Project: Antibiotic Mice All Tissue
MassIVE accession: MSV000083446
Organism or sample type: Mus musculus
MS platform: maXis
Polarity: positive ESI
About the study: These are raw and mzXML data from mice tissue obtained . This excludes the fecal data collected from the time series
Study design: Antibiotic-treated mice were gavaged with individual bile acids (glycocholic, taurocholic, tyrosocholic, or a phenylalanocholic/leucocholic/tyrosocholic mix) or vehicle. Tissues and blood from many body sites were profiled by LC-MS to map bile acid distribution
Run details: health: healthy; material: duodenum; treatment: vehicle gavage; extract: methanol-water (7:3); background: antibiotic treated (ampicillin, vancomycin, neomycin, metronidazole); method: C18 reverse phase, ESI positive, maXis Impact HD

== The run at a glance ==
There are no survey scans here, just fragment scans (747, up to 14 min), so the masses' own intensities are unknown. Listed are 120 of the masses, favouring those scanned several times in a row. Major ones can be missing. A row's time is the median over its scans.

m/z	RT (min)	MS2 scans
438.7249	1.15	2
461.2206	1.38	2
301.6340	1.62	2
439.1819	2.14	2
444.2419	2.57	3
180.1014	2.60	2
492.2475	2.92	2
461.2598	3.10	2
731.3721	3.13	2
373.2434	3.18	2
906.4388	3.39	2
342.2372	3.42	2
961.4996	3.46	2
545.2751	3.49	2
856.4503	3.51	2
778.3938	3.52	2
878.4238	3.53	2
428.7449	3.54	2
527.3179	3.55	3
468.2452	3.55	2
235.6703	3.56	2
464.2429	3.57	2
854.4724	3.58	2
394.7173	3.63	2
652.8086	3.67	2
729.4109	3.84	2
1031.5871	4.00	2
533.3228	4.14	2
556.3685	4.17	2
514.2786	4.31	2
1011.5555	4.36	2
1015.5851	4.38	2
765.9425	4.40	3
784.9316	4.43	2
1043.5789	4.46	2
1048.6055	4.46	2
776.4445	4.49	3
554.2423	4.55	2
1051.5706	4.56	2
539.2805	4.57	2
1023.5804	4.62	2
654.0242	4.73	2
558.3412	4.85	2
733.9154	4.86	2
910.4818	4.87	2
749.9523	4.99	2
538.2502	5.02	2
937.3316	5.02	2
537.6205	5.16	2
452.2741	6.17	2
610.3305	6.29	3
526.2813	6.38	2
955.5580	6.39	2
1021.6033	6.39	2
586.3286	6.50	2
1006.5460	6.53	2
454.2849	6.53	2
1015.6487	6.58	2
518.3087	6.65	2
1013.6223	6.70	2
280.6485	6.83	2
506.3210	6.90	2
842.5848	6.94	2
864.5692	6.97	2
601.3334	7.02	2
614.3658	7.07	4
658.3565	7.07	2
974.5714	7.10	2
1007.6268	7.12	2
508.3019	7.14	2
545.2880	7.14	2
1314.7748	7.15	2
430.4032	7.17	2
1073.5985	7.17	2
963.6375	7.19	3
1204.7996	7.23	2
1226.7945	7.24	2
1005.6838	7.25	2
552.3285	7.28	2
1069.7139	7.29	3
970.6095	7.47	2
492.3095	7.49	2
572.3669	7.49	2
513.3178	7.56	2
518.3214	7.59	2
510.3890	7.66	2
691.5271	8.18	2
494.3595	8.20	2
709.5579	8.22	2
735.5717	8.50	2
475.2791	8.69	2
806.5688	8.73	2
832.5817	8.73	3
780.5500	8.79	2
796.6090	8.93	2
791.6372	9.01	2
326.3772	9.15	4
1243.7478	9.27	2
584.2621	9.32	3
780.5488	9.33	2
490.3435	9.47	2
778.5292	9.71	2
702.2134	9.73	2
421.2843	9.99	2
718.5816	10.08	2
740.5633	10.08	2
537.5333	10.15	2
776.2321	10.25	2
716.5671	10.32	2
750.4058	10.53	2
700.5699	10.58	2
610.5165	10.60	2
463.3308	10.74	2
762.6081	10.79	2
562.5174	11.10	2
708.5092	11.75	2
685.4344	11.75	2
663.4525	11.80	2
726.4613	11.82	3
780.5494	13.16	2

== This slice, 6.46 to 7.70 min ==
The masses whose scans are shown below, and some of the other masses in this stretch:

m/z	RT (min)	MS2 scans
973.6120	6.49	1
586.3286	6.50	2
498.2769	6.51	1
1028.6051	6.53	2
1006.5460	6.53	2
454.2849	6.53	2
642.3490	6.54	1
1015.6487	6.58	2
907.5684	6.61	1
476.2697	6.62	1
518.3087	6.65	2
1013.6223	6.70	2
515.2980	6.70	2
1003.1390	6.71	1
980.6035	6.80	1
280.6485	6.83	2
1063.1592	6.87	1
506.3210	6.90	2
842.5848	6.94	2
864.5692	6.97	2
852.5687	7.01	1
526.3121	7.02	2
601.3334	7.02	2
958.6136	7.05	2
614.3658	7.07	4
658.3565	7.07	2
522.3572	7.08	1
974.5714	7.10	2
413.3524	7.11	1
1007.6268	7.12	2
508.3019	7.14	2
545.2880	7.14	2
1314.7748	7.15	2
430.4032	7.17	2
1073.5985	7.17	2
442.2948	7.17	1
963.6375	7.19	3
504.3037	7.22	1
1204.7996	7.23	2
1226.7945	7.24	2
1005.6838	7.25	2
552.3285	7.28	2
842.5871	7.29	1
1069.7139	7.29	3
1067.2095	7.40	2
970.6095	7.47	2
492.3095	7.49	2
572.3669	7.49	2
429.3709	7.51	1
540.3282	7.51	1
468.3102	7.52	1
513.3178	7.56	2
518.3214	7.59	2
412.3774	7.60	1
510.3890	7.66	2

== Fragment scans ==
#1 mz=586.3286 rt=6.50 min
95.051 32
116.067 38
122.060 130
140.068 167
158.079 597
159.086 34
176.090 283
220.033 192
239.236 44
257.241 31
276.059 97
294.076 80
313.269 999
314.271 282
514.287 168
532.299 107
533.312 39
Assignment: Likely formula C26H52NO11P ([M+H]+, ion C26H53NO11P+).

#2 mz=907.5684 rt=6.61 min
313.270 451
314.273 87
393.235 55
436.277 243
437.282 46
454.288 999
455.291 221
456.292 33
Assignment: Probably PE O-16:0, C21H44NO7P, as [2M+H]+. Another ion of the same compound would help confirm this. Confidence 0.75.

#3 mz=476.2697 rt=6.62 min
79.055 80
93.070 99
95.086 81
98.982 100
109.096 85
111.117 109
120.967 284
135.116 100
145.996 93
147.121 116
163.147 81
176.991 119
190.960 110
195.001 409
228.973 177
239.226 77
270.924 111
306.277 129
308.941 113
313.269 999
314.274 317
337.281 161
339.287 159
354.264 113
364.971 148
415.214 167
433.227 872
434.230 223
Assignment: Elutes with scan 2, and the two masses fit one molecule, C21H44NO7P, as [2M+H]+ there and [M+Na]+ here. The ion is then C21H44NNaO7P+.

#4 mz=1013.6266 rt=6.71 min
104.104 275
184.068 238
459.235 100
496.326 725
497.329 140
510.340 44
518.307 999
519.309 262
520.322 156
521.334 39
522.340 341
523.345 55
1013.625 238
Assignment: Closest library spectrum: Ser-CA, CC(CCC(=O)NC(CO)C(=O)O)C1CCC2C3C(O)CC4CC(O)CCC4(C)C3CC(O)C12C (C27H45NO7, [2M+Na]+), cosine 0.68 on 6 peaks; too weak to name it.

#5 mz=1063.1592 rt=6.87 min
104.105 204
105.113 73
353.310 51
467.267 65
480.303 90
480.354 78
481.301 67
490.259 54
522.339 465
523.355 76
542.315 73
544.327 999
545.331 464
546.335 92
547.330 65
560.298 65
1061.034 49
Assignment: Fragments with one fitting formula: 105.113 C3H13N4+, 104.105 C5H14NO+. Commonly read as 104.105 (choline), though other structures fit.

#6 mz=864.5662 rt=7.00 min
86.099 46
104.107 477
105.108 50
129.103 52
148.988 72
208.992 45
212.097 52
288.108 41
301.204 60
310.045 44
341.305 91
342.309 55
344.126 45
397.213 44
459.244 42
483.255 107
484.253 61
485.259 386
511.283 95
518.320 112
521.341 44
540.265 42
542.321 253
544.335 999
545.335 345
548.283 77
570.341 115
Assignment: Best ion formula, uncertain: C48H83NO10P+. A better scan would help confirm this. Confidence 0.58.
Peak formulas, by exact mass: 542.321: C28H49NO7P+; 518.320: C26H49NO7P+; 511.283: C27H44O7P+; 341.305: C21H41O3+; 310.045: C13H13NO6P+; 288.108: C12H18NO7+; 104.107: C5H14NO+

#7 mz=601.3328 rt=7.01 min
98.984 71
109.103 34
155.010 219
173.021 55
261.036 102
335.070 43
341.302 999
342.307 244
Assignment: Probably LPI 18:0, C27H53O12P, as [M+H]+. Confidence 0.77.
Peak formulas, by exact mass: 341.302: C21H41O3+; 335.070: C9H20O11P+; 261.036: C6H14O9P+; 155.010: C3H8O5P+; 98.984: H4O4P+

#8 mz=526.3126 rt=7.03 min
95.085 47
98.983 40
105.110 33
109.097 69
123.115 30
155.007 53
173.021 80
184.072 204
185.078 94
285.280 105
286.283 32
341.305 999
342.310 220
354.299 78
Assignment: Tentatively the lipid LPS 18:0 (C24H48NO9P, [M+H]+). Confidence 0.57.
Peak formulas, by exact mass: 354.299: C21H40NO3+ loss of C3H9O6P; 341.305: C21H41O3+ loss of C3H8NO6P; 285.280: C18H37O2+; 184.072: C5H15NO4P+; 173.021: C3H10O6P+; 95.085: C7H11+

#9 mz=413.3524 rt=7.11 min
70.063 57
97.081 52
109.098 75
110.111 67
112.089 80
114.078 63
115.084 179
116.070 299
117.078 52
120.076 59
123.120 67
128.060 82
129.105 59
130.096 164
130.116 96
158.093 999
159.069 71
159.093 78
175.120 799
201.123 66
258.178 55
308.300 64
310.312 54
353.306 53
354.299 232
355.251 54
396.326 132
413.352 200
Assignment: Precursor loses NH3 to 396.326. Fragments with one fitting formula: 130.096 C5H12N3O+, 116.070 C5H10NO2+.

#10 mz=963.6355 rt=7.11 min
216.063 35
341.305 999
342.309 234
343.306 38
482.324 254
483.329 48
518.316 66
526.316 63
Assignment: Best ion formula, uncertain: C46H97N2O14P2+. Confidence 0.75.

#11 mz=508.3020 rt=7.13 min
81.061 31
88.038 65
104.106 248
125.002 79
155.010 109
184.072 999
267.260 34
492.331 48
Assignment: Likely formula C24H46NO8P ([M+H]+, ion C24H47NO8P+). Confidence 0.82. Class: Glycerophospholipids.
Peak formulas, by exact mass: 184.072: C5H15NO4P+; 155.010: C3H8O5P+; 104.106: C5H14NO+; 88.038: C3H6NO2+

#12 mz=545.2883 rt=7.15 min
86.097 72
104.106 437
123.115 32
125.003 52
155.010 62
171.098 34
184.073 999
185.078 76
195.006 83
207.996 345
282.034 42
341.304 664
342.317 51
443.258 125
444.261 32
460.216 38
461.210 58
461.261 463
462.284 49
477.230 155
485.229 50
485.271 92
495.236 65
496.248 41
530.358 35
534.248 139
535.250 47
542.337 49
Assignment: Fragments with one fitting formula: 104.106 C5H14NO+, 86.097 C5H12N+. Commonly read as 104.106 (choline), though other structures fit.

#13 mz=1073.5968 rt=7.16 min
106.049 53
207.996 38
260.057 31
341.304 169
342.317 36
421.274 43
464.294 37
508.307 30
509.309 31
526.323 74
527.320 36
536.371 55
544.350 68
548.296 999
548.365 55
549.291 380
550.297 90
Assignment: Best ion formula, uncertain: C48H96N2NaO18P2+. Some main peaks are unassigned, so the spectrum may be mixed.

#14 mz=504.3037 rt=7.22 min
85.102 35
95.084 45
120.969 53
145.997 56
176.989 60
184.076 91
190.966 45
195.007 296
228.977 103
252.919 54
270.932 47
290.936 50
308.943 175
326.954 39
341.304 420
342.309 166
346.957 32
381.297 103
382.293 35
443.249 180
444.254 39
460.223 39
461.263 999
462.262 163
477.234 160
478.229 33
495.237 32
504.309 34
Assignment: Tentative: LPE 18:0 (C23H48NO7P, [M+Na]+).
Peak formulas, by exact mass: 504.309: precursor; 461.263: C21H43NaO7P+ loss of C2H5N; 443.249: C21H41NaO6P+ loss of C2H7NO; 381.297: C21H42NaO4+ loss of C2H6NO3P; 341.304: C21H41O3+ loss of C2H7NNaO4P; 145.997: C2H6NNaO3P+; 120.969: C2H2O4P+

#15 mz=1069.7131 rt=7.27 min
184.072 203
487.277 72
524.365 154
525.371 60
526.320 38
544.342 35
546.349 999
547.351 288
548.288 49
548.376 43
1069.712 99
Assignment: Best ion formula, uncertain: C52H108N2NaO14P2+. Some main peaks are unassigned, so the spectrum may be mixed.

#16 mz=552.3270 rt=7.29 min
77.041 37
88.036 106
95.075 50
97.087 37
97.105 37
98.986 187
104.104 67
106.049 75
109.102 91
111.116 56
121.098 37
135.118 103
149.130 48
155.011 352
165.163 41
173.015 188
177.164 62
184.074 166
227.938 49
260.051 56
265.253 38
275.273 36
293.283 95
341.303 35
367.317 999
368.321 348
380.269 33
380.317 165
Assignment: Tentatively the lipid LPS 20:1 (C26H50NO9P, [M+H]+). Confidence 0.54.
Peak formulas, by exact mass: 380.317: C23H42NO3+ loss of C3H9O6P; 367.317: C23H43O3+ loss of C3H8NO6P; 293.283: C20H37O+; 177.164: C13H21+; 165.163: C12H21+; 155.011: C3H8O5P+; 135.118: C10H15+; 111.116: C8H15+; 109.102: C8H13+; 106.049: C3H8NO3+

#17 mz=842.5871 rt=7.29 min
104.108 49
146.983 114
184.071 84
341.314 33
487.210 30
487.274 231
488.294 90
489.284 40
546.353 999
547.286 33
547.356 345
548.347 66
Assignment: Best ion formula, uncertain: C46H85NO10P+. A better scan would help confirm this. Confidence 0.76.
Peak formulas, by exact mass: 546.353: C28H53NO7P+; 488.294: C21H47NO9P+; 146.983: C4H4O4P+; 104.108: C5H14NO+

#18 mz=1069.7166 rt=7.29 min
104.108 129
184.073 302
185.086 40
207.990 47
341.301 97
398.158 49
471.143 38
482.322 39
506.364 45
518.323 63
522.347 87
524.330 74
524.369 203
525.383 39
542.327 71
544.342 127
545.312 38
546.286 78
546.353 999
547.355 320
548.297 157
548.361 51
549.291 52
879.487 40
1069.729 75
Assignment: Best ion formula, uncertain: C52H108N2NaO14P2+. Another ion of the same compound would help confirm this. Some main peaks are unassigned, so the spectrum may be mixed.

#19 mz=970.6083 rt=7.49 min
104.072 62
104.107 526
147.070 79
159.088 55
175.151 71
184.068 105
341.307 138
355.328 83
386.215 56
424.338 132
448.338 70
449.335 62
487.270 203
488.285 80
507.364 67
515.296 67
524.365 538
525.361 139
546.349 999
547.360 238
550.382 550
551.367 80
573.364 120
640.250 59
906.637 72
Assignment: Fragments with one fitting formula: 104.107 C5H14NO+, 104.072 C4H10NO2+. Commonly read as 104.107 (choline), though other structures fit.

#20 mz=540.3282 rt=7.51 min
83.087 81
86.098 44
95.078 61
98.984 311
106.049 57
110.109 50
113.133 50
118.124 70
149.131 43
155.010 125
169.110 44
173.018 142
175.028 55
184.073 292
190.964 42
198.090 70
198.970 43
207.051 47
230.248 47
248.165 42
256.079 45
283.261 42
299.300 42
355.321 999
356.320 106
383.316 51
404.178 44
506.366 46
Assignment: Probably LPS 19:0, C25H50NO9P, as [M+H]+. Confidence 0.78.
Peak formulas, by exact mass: 383.316: C23H43O4+ loss of C2H8NO5P; 355.321: C22H43O3+ loss of C3H8NO6P; 283.261: C18H35O2+; 248.165: C15H22NO2+; 230.248: C14H32NO+; 184.073: C5H15NO4P+; 155.010: C3H8O5P+; 149.131: C11H17+; 113.133: C8H17+; 106.049: C3H8NO3+; 98.984: H4O4P+; 86.098: C5H12N+

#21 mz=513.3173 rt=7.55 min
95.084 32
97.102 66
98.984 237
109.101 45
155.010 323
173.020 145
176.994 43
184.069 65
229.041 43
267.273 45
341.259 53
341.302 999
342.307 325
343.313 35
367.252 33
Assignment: Probably LPG 18:0, C24H49O9P, as [M+H]+. Confidence 0.74.
Peak formulas, by exact mass: 341.302: C21H41O3+ loss of C3H9O6P; 176.994: C5H6O5P+; 173.020: C3H10O6P+; 155.010: C3H8O5P+; 109.101: C8H13+; 98.984: H4O4P+; 97.102: C7H13+

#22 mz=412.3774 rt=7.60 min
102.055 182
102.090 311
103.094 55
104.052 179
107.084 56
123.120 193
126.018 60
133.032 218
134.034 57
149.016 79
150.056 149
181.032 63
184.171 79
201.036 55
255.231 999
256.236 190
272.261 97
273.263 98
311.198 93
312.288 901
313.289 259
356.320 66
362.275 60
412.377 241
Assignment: Tentative formulas, best first: C25H50NO3+ 0.82. If right, neutral C25H49NO3, [M+H]+. Assuming C25H50NO3+: assigned product ions: 312.288 C19H38NO2+, 255.231 C16H31O2+, 107.084 C8H11+, 102.090 C5H12NO+, 102.055 C4H8NO2+.

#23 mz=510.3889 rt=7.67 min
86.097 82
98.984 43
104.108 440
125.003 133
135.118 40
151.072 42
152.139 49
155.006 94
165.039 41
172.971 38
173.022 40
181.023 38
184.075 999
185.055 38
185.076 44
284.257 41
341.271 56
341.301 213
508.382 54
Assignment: Composition C26H57NO6P+; not identified further.

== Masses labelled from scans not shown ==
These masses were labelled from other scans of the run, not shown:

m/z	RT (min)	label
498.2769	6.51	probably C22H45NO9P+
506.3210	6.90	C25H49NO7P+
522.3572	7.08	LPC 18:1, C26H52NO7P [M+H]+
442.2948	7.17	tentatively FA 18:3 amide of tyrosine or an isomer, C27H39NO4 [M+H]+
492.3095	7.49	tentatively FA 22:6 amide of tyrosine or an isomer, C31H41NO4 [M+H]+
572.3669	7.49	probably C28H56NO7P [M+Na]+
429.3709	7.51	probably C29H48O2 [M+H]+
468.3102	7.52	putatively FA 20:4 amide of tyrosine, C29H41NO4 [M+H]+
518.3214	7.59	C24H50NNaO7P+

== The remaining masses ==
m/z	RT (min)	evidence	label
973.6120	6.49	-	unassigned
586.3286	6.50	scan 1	probably C26H52NO11P [M+H]+
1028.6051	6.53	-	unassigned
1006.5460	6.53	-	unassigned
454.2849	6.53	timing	probably [M+H]+ of the molecule that gives 907.5684 (likely PE O-16:0)
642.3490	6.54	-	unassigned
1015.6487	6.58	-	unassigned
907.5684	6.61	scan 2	likely PE O-16:0, C21H44NO7P [2M+H]+
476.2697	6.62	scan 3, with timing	probably [M+Na]+ of the molecule that gives 907.5684 (likely PE O-16:0)
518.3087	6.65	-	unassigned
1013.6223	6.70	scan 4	unassigned
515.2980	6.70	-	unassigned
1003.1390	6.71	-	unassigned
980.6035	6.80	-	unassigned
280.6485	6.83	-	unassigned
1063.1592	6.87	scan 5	unassigned
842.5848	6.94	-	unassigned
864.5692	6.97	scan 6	tentatively C48H83NO10P+
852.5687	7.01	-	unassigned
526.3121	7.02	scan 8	tentatively LPS 18:0, C24H48NO9P [M+H]+
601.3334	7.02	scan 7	likely LPI 18:0, C27H53O12P [M+H]+
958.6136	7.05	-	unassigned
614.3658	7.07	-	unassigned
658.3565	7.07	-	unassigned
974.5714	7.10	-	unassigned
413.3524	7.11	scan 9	unassigned
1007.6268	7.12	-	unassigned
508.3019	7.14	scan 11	probably C24H46NO8P [M+H]+
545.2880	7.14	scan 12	unassigned
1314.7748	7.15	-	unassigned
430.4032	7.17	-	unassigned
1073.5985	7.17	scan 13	tentatively C48H96N2NaO18P2+ (the spectrum may be mixed)
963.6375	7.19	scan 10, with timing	probably [2M+H]+ of the molecule that gives 504.3037 (tentatively LPE 18:0 or an isomer)
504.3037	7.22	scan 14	tentatively LPE 18:0 or an isomer, C23H48NO7P [M+Na]+
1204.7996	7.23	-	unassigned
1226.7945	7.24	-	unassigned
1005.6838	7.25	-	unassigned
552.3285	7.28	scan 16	tentatively LPS 20:1, C26H50NO9P [M+H]+
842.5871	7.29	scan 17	tentatively C46H85NO10P+
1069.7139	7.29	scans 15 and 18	tentatively C52H108N2NaO14P2+ (the spectrum may be mixed)
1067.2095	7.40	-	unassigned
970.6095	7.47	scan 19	unassigned
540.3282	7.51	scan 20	likely LPS 19:0, C25H50NO9P [M+H]+
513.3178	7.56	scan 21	likely LPG 18:0, C24H49O9P [M+H]+
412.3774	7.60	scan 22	unassigned
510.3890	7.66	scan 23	probably C26H57NO6P+

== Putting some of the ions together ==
- At 6.61 min, 3 masses probably come from one molecule, likely PE O-16:0 (C21H44NO7P): 907.5684 [2M+H]+, 454.2849 [M+H]+ and 476.2697 [M+Na]+.
- At 7.22 min, 2 masses probably come from one molecule, tentatively LPE 18:0 or an isomer (C23H48NO7P): 504.3037 [M+Na]+ and 963.6375 [2M+H]+.